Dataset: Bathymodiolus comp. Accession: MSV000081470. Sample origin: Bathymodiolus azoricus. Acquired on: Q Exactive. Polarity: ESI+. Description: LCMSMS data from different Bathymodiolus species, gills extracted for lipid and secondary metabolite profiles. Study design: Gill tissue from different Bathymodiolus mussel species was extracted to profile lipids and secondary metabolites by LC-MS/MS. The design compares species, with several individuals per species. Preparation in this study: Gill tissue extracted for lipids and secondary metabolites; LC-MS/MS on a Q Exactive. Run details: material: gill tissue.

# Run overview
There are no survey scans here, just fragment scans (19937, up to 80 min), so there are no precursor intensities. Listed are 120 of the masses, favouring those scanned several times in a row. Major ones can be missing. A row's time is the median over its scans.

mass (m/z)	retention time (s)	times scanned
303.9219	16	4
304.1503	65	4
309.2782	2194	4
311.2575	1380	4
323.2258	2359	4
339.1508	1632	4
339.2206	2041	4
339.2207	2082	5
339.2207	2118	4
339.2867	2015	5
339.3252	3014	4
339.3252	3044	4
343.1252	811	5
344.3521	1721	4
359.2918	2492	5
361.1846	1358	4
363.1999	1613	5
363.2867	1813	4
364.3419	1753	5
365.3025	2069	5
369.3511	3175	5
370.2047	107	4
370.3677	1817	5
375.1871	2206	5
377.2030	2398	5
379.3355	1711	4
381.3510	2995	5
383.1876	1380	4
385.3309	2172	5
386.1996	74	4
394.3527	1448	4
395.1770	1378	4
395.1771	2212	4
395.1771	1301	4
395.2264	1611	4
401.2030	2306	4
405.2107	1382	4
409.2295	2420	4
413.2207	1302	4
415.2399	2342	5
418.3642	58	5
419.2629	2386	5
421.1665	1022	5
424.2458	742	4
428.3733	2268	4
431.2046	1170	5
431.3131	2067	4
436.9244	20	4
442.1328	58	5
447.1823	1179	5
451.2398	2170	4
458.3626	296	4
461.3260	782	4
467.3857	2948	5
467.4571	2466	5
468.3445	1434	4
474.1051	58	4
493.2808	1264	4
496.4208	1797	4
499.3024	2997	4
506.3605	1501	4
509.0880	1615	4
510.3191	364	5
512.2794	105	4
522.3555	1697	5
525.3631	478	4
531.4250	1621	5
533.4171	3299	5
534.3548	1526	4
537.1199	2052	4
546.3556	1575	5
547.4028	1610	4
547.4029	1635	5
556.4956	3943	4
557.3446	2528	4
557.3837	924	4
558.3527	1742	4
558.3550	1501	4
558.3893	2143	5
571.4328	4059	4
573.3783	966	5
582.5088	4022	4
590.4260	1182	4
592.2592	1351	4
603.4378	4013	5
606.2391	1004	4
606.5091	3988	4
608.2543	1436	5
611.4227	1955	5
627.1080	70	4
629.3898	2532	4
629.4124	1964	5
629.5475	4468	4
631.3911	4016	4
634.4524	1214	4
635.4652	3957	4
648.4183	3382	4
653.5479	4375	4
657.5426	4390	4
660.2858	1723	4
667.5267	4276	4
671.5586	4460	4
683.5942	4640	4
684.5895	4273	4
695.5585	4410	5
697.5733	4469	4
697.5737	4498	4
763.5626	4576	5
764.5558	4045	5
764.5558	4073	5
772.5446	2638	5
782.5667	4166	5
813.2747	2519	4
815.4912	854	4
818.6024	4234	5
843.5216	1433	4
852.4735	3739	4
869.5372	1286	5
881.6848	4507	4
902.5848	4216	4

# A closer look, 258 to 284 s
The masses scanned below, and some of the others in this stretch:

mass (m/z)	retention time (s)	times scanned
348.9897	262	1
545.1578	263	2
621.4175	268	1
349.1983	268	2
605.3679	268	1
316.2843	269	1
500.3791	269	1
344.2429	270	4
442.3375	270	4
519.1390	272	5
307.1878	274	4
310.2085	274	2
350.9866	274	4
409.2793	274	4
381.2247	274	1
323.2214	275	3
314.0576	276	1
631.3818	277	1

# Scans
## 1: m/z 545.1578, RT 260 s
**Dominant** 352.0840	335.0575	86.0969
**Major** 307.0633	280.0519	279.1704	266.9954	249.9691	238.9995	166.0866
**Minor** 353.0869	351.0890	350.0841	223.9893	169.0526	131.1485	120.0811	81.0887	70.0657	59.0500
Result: By mass alone: 120.0811 C8H10N+, 86.0969 C5H12N+, 70.0657 C4H8N+. No formula scored well. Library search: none.

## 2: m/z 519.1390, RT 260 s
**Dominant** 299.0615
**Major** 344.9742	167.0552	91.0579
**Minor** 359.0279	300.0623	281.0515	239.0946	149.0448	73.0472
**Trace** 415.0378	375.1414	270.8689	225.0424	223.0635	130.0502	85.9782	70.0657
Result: Reads as siloxane background ion. (p = 0.95)

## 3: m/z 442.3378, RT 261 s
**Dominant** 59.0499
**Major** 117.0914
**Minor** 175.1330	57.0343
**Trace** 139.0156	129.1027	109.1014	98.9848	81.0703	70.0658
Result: [M+NH4]+ of C21H44O8, probably PPG (7), CC(O)COC(C)COC(C)COC(C)COC(C)COC(C)COC(C)CO. (p = 0.83). Likely class: Organooxygen compounds.
Candidates for C21H44O8 [M+NH4]+, with the chance of each: PPG (7), CC(O)COC(C)COC(C)COC(C)COC(C)COC(C)COC(C)CO: 83%; CC(O)COCC(C)OCC(C)OCC(C)OCC(C)OCC(C)OCC(C)O: 3%; other: 14%
Annotated peaks: m/z 57.0343 C3H5O+; m/z 59.0499 C3H7O+; m/z 117.0914 C6H13O2+; m/z 175.1330 C9H19O3+

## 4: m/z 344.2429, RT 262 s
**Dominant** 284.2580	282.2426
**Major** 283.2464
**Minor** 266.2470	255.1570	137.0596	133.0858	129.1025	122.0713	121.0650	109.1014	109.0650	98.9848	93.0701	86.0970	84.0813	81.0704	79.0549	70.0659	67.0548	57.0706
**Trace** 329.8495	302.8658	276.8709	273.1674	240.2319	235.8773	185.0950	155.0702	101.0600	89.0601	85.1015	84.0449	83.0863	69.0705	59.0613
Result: [M+H]+ of C18H33NO5; a weak lead is N-Myristoyl Aspartic acid, CCCCCCCCCCCCCC(=O)NC(CC(=O)O)C(=O)O or something close to it. (p = 0.50).
Candidates for C18H33NO5 [M+H]+, with the chance of each: N-Myristoyl Aspartic acid, CCCCCCCCCCCCCC(=O)NC(CC(=O)O)C(=O)O: 23%; 2-[carboxymethyl(tetradecanoyl)amino]acetic acid, CCCCCCCCCCCCCC(=O)N(CC(=O)O)CC(=O)O: 6%; other: 71%
Annotated peaks: m/z 57.0706 C4H9+; m/z 67.0548 C5H7+; m/z 70.0659 C4H8N+; m/z 79.0549 C6H7+; m/z 81.0704 C6H9+; m/z 84.0813 C5H10N+; m/z 86.0970 C5H12N+; m/z 93.0701 C7H9+; m/z 109.0650 C7H9O+; m/z 109.1014 C8H13+; m/z 121.0650 C8H9O+; m/z 137.0596 C8H9O2+; m/z 155.0702 C8H11O3+; m/z 282.2426 C17H32NO2+

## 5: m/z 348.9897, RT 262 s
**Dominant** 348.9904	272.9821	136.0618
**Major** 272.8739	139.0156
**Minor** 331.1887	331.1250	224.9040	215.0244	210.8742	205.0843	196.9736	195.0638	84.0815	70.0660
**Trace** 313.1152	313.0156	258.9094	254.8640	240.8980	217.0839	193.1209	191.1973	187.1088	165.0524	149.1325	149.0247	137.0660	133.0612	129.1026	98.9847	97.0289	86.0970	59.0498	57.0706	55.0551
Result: Composition C9H18Cl3NaO4P+; not identified further. This scan alone may not settle the call.

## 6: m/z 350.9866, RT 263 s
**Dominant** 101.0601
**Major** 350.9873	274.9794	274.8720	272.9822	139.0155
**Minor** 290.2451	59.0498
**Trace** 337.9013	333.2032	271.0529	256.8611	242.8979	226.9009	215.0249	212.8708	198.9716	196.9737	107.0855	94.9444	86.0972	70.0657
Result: By mass alone: 101.0601 C5H9O2+, 59.0498 C3H7O+. No formula scored well. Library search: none.

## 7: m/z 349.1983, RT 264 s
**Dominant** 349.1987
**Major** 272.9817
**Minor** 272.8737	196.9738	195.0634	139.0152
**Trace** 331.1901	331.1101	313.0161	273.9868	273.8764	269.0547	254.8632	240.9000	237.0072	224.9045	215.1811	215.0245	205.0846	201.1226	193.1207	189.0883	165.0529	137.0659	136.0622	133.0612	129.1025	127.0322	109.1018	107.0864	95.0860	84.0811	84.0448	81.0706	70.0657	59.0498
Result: Composition C18H30NaO5+; not identified further. This ion alone may not settle the call.

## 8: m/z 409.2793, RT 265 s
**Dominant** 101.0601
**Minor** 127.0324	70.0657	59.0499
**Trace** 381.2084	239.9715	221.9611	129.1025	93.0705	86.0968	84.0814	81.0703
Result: By mass alone: 101.0601 C5H9O2+, 70.0657 C4H8N+, 59.0499 C3H7O+. No formula scored well. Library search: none.

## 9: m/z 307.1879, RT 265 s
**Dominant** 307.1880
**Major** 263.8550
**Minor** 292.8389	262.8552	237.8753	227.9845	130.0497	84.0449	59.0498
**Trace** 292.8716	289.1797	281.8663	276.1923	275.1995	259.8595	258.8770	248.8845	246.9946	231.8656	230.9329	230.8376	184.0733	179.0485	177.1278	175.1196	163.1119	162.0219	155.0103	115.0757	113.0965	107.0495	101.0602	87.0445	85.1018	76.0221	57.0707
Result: By mass alone: 130.0497 C5H8NO3+, 115.0757 C6H11O2+, 113.0965 C7H13O+, 107.0495 C7H7O+, 101.0602 C5H9O2+, 87.0445 C4H7O2+, 85.1018 C6H13+, 84.0449 C4H6NO+, 59.0498 C3H7O+, 57.0707 C4H9+. No formula scored well. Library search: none.

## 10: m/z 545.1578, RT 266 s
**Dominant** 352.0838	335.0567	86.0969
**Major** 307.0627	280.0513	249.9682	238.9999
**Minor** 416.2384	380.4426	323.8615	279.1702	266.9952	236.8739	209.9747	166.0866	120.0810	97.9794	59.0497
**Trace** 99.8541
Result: By mass alone: 120.0810 C8H10N+, 86.0969 C5H12N+, 59.0497 C3H7O+. No formula scored well. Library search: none.

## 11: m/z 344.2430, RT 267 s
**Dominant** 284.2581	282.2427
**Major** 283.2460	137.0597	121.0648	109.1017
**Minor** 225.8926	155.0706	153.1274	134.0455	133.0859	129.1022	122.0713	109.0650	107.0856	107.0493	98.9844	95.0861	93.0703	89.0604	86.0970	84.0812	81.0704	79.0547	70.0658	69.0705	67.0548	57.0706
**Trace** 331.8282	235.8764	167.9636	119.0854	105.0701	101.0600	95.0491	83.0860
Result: [M+H]+ of C18H33NO5; a weak lead is N-Myristoyl Aspartic acid, CCCCCCCCCCCCCC(=O)NC(CC(=O)O)C(=O)O or something close to it. (p = 0.50).
Candidates for C18H33NO5 [M+H]+, with the chance of each: N-Myristoyl Aspartic acid, CCCCCCCCCCCCCC(=O)NC(CC(=O)O)C(=O)O: 23%; 2-[carboxymethyl(tetradecanoyl)amino]acetic acid, CCCCCCCCCCCCCC(=O)N(CC(=O)O)CC(=O)O: 6%; other: 71%
Annotated peaks: m/z 57.0706 C4H9+; m/z 67.0548 C5H7+; m/z 69.0705 C5H9+; m/z 70.0658 C4H8N+; m/z 79.0547 C6H7+; m/z 81.0704 C6H9+; m/z 83.0860 C6H11+; m/z 84.0812 C5H10N+; m/z 86.0970 C5H12N+; m/z 93.0703 C7H9+; m/z 95.0491 C6H7O+; m/z 95.0861 C7H11+; m/z 101.0600 C5H9O2+; m/z 105.0701 C8H9+; m/z 107.0493 C7H7O+; m/z 107.0856 C8H11+; m/z 109.0650 C7H9O+; m/z 109.1017 C8H13+; m/z 119.0854 C9H11+; m/z 121.0648 C8H9O+; m/z 134.0455 C4H8NO4+; m/z 137.0597 C8H9O2+; m/z 153.1274 C10H17O+; m/z 155.0706 C8H11O3+; m/z 282.2427 C17H32NO2+

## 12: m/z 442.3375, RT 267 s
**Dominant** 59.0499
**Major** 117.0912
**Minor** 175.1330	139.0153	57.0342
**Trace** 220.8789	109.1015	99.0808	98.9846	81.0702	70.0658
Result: [M+NH4]+ of C21H44O8, probably PPG (7), CC(O)COC(C)COC(C)COC(C)COC(C)COC(C)COC(C)CO. (p = 0.83).
Candidates for C21H44O8 [M+NH4]+, with the chance of each: PPG (7), CC(O)COC(C)COC(C)COC(C)COC(C)COC(C)COC(C)CO: 83%; CC(O)COCC(C)OCC(C)OCC(C)OCC(C)OCC(C)OCC(C)O: 3%; other: 14%
Annotated peaks: m/z 57.0342 C3H5O+; m/z 59.0499 C3H7O+; m/z 117.0912 C6H13O2+; m/z 175.1330 C9H19O3+

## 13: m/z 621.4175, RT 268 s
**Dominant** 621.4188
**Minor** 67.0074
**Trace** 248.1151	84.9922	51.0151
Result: Composition C30H62NaO11+; not identified further. This ion alone may not settle the call.

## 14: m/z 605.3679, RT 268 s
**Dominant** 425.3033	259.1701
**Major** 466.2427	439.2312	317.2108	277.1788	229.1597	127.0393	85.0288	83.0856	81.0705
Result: By mass alone: 127.0393 C6H7O3+, 85.0288 C4H5O2+, 83.0856 C6H11+, 81.0705 C6H9+. Candidate ion formulas, none certain: C32H54NaO9+ 0.14. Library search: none.

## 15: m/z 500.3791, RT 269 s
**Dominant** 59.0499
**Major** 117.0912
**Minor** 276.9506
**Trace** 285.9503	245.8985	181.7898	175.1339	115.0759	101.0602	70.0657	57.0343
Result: [M+NH4]+ of C24H50O9, probably PPG (8), CC(O)COC(C)COC(C)COC(C)COC(C)COC(C)COC(C)COC(C)CO. (p = 0.71).
Candidates for C24H50O9 [M+NH4]+, with the chance of each: PPG (8), CC(O)COC(C)COC(C)COC(C)COC(C)COC(C)COC(C)COC(C)CO: 71%; CC(O)COC(C)COC(C)COC(C)COCC(C)OCC(C)OCC(C)OCC(C)O: 6%; other: 23%
Annotated peaks: m/z 57.0343 C3H5O+; m/z 59.0499 C3H7O+; m/z 117.0912 C6H13O2+

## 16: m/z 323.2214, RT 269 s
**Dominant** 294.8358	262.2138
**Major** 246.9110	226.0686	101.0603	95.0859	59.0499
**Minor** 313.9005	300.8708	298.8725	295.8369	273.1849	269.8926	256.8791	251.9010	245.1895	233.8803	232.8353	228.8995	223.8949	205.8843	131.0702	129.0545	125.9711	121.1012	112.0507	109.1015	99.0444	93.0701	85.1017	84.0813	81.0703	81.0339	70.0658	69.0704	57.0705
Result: By mass alone: 121.1012 C9H13+, 112.0507 C4H6N3O+, 109.1015 C8H13+, 101.0603 C5H9O2+, 99.0444 C5H7O2+, 95.0859 C7H11+, 93.0701 C7H9+, 85.1017 C6H13+, 84.0813 C5H10N+, 81.0703 C6H9+, 81.0339 C5H5O+, 70.0658 C4H8N+, 69.0704 C5H9+, 59.0499 C3H7O+, 57.0705 C4H9+. No formula scored well. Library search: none.

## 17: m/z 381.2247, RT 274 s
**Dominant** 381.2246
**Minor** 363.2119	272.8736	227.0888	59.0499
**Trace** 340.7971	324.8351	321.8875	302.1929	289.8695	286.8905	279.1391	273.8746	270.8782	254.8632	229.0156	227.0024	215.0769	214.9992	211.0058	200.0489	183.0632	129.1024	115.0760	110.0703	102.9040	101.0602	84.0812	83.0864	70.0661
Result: By mass alone: 129.1024 C6H13N2O+, 115.0760 C6H11O2+, 101.0602 C5H9O2+, 84.0812 C5H10N+, 59.0499 C3H7O+. No formula scored well. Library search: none.

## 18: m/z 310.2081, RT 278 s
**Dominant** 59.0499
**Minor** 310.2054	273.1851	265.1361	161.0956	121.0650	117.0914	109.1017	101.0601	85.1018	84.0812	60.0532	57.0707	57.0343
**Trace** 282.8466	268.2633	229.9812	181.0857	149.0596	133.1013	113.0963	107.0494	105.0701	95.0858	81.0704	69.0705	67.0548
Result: By mass alone: 109.1017 C8H13+, 101.0601 C5H9O2+, 85.1018 C6H13+, 84.0812 C5H10N+, 59.0499 C3H7O+, 57.0707 C4H9+. No formula scored well. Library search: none.

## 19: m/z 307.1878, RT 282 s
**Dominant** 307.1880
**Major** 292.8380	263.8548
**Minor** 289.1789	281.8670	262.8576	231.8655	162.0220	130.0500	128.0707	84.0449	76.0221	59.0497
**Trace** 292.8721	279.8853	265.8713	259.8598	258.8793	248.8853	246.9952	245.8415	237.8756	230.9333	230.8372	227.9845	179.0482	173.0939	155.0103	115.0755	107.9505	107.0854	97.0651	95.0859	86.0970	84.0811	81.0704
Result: Neutral losses: H2O to 289.1789. By mass alone: 130.0500 C5H8NO3+, 128.0707 C6H10NO2+, 115.0755 C6H11O2+, 107.0854 C8H11+, 97.0651 C6H9O+, 95.0859 C7H11+, 86.0970 C5H12N+, 84.0811 C5H10N+, 84.0449 C4H6NO+, 81.0704 C6H9+, 59.0497 C3H7O+. No formula scored well. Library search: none.

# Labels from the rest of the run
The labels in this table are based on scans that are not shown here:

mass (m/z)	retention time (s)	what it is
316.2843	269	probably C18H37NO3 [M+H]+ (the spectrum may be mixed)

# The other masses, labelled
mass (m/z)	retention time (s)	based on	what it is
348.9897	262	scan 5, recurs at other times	probably C9H18Cl3NaO4P+ (perhaps background, or a peak's tail)
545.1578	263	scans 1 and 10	unknown
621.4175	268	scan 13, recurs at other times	probably C30H62NaO11+ (perhaps background, or a peak's tail)
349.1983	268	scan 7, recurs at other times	probably C18H30NaO5+ (perhaps background, or a peak's tail)
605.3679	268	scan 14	unknown
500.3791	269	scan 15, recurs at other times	likely PPG (8), C24H50O9 [M+NH4]+, usually a lab contaminant (perhaps background, or a peak's tail)
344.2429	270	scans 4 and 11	tentatively N-Myristoyl Aspartic acid or an isomer, C18H33NO5 [M+H]+
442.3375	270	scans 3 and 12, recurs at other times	likely PPG (7), C21H44O8 [M+NH4]+, usually a lab contaminant (perhaps background, or a peak's tail)
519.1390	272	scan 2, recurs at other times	probably a siloxane background ion (perhaps background, or a peak's tail)
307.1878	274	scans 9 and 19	unknown
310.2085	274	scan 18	unknown
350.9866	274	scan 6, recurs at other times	unknown (perhaps background, or a peak's tail)
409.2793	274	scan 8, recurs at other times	unknown (perhaps background, or a peak's tail)
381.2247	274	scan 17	unknown
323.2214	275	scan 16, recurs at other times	unknown (perhaps background, or a peak's tail)
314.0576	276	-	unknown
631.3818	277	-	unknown